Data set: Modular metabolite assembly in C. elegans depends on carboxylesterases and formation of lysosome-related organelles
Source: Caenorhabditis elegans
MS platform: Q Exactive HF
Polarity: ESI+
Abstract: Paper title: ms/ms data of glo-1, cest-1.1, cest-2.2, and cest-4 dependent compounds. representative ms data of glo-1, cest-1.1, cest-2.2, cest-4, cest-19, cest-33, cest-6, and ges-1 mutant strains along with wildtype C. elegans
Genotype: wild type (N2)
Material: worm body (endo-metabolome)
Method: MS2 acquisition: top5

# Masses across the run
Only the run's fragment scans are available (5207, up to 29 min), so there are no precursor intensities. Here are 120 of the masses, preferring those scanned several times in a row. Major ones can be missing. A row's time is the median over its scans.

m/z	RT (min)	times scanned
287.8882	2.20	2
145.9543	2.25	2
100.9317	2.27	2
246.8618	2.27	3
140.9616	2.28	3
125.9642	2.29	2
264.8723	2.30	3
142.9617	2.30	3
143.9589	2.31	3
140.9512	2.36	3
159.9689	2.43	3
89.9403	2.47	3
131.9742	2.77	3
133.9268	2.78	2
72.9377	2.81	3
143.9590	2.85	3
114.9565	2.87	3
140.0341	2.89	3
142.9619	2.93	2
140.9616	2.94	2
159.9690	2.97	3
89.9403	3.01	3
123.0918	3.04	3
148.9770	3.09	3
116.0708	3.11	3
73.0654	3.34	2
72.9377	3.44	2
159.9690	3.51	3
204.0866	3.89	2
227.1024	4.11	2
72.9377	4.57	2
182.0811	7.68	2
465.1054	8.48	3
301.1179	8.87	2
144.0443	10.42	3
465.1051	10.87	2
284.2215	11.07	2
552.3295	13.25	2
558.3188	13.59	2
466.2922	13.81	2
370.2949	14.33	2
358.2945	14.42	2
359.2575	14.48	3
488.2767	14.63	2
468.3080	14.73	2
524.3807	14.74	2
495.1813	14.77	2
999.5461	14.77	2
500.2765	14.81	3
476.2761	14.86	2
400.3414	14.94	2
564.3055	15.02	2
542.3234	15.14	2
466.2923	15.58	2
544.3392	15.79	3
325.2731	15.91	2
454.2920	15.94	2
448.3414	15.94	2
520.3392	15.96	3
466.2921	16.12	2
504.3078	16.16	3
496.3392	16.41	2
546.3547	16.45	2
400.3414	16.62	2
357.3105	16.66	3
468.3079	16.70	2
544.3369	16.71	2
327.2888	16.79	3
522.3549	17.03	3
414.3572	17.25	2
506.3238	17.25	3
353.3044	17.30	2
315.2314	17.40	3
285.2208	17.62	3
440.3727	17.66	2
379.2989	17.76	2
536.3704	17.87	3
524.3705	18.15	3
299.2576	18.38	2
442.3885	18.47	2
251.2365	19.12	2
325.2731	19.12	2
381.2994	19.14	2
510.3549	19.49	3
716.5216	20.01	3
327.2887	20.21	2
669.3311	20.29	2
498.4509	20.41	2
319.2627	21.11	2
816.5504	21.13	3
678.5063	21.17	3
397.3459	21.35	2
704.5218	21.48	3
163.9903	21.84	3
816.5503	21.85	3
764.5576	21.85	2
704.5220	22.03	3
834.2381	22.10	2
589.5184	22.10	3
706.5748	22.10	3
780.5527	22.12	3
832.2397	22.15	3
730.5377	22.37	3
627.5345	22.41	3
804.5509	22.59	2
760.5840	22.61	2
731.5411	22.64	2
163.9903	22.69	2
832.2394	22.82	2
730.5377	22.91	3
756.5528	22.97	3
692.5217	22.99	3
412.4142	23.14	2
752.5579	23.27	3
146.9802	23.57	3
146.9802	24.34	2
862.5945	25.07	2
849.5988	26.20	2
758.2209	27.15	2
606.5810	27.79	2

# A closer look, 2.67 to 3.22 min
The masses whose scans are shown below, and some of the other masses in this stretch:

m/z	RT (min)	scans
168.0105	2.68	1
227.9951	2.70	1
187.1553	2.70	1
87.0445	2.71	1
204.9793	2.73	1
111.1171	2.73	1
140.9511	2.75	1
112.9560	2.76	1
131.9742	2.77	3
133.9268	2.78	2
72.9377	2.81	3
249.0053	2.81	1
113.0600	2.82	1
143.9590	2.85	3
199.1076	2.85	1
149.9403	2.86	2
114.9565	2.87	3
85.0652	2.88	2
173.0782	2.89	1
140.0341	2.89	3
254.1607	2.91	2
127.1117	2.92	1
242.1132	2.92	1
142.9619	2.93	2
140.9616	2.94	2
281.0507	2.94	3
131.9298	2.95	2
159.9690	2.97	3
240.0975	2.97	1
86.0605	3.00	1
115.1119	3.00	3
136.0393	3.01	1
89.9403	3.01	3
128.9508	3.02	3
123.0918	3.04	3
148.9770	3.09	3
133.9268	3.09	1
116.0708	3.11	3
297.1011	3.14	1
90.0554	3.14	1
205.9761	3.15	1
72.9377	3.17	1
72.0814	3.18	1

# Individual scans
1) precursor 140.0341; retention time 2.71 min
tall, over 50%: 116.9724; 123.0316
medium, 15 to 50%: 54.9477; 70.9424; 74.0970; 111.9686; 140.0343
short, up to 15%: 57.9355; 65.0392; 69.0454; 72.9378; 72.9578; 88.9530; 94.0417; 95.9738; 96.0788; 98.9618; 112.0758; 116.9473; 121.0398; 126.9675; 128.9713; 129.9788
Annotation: Tentatively 4-Nitrophenol, O=[N+]([O-])c1ccc(O)cc1 (C6H5NO3, [M+H]+).

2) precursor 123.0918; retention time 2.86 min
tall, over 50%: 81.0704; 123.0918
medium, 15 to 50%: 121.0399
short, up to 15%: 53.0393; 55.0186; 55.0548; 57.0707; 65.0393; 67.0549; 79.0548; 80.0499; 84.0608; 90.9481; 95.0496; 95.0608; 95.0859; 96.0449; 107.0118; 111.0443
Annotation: C7H11N2+; most likely C7H10N2 as [M+H]+. No structure assigned. (p = 0.70)

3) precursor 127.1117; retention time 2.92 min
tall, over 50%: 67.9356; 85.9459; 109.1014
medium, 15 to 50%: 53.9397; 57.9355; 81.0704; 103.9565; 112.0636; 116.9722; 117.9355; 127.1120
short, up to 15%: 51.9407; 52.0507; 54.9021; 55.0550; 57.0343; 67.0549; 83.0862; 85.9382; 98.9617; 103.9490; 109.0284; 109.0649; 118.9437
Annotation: Composition C8H15O+; not identified further. This ion alone may not settle the call. Some main peaks are unassigned, so the spectrum may be mixed.

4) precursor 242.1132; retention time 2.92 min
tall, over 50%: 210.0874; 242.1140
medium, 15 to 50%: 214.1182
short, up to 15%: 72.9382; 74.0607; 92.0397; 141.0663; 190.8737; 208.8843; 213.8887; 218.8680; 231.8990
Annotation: Formula candidates: C10H16N3O4+ 0.21. Precursor loses CO to 214.1182, CH4O to 210.0874. By mass alone: 141.0663 C6H9N2O2+, 74.0607 C3H8NO+.

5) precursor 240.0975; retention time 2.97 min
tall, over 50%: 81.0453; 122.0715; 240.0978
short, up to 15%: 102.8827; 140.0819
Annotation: Assigned product ions: 140.0819 C6H10N3O+, 122.0715 C6H8N3+, 81.0453 C4H5N2+. C10H14N3O4+; most likely C10H13N3O4 as [M+H]+. No structure assigned. (p = 0.77)

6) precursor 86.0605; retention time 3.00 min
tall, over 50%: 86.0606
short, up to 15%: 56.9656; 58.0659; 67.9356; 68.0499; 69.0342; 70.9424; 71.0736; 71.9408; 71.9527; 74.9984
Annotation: Precursor loses NH3 to 69.0342, H2O to 68.0499, CO to 58.0659. By mass alone: 69.0342 C4H5O+, 68.0499 C4H6N+.

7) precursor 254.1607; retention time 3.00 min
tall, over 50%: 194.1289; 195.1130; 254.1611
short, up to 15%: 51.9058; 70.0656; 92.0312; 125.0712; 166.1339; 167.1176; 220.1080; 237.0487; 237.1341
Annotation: C11H20N5O2+; most likely C11H19N5O2 as [M+H]+. No structure assigned. (p = 0.96). Likely class: Carboxylic acids and derivatives.
Structure candidates for C11H19N5O2 [M+H]+, most likely first:
35% Verpacamide A, NC(N)=NCCCC1NC(=O)C2CCCN2C1=O
65% not listed

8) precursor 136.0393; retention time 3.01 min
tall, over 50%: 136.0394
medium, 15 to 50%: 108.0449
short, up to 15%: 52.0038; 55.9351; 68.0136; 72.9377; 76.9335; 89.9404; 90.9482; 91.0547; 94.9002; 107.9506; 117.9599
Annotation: Fragments: 108.0449 C6H6NO+, 68.0136 C3H2NO+. Ion formula probably C7H6NO2+.

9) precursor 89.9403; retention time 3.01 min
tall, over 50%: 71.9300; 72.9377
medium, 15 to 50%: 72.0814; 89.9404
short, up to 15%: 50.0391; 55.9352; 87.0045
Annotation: Likely inorganic or metal-containing ion. (p = 0.80)

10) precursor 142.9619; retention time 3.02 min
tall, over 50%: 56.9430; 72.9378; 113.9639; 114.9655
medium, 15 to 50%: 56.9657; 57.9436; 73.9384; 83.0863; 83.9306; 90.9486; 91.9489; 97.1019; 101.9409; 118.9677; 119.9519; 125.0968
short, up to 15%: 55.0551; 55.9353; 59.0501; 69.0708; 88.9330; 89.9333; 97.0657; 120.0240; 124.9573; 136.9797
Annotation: Likely inorganic or metal-containing ion. (p = 0.80)

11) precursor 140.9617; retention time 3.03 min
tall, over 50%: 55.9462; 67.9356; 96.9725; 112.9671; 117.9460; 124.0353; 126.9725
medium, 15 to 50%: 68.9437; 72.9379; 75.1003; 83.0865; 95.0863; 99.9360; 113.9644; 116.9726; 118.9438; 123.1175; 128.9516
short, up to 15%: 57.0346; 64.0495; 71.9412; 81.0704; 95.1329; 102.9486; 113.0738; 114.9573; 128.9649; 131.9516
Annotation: Likely inorganic or metal-containing ion. (p = 0.80)

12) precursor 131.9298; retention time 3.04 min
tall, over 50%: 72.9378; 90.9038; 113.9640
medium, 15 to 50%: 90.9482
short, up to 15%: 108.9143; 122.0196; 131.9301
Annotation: Likely inorganic or metal-containing ion. (p = 0.80)

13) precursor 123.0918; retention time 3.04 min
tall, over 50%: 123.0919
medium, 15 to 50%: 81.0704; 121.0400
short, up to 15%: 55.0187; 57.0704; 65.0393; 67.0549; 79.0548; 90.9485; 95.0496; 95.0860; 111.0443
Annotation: Composition C7H11N2+; not identified further. (p = 1.00)

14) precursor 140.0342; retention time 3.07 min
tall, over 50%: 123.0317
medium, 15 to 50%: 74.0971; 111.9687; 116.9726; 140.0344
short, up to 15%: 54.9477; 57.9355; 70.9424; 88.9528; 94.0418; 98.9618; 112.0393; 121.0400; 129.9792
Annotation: Tentatively 4-Nitrophenol, O=[N+]([O-])c1ccc(O)cc1 (C6H5NO3, [M+H]+).

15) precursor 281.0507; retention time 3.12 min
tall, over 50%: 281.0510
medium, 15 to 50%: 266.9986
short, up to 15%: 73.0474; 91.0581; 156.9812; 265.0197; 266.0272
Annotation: Likely siloxane background ion. (p = 0.95)

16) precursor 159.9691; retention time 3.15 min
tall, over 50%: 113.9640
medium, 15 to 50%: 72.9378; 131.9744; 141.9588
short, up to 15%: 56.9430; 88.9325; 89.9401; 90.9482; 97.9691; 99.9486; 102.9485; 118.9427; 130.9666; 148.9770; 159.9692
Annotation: Likely inorganic or metal-containing ion. (p = 0.80)

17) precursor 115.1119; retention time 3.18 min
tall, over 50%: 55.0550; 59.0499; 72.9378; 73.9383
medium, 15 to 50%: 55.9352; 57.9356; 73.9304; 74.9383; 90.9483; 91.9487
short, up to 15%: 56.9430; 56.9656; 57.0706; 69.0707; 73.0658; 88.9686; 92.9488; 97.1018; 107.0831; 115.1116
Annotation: C7H15O+; most likely C7H14O as [M+H]+. No structure assigned. Some main peaks are unassigned, so the spectrum may be mixed.

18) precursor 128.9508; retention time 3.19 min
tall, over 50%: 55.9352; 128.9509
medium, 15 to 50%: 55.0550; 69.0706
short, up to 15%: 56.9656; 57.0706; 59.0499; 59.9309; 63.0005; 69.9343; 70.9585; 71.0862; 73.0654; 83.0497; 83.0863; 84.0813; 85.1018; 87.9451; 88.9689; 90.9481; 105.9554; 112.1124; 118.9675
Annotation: No annotation.

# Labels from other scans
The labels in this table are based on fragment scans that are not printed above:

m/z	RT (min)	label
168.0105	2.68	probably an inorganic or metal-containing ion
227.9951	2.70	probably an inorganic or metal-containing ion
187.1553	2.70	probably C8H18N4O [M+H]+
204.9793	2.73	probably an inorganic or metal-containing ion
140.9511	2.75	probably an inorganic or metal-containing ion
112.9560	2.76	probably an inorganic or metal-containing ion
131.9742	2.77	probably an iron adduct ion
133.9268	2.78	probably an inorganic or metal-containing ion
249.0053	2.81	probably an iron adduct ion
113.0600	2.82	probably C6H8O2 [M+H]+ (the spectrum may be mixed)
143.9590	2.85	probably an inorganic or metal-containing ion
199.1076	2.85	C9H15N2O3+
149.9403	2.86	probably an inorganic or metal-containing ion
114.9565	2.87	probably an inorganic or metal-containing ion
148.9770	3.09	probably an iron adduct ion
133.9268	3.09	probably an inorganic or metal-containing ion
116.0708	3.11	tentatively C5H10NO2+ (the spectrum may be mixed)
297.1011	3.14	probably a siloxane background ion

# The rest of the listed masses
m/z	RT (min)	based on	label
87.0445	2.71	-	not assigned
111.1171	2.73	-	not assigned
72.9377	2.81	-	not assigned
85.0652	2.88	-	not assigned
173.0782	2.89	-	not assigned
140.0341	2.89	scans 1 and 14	tentatively 4-Nitrophenol, C6H5NO3 [M+H]+, usually a lab contaminant
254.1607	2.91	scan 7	probably C11H19N5O2 [M+H]+
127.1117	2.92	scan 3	probably C8H15O+ (the spectrum may be mixed)
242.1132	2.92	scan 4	not assigned
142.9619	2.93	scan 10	probably an inorganic or metal-containing ion
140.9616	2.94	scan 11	probably an inorganic or metal-containing ion
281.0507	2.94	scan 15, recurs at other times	probably a siloxane background ion (perhaps background, or a peak's tail)
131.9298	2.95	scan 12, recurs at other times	probably an inorganic or metal-containing ion (perhaps background, or a peak's tail)
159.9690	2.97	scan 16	probably an inorganic or metal-containing ion
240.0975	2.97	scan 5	probably C10H13N3O4 [M+H]+
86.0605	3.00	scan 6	not assigned
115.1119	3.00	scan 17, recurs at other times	probably C7H14O [M+H]+ (the spectrum may be mixed) (perhaps background, or a peak's tail)
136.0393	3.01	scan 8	tentatively C7H6NO2+
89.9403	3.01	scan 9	probably an inorganic or metal-containing ion
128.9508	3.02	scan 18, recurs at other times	not assigned (perhaps background, or a peak's tail)
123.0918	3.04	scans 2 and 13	probably C7H10N2 [M+H]+
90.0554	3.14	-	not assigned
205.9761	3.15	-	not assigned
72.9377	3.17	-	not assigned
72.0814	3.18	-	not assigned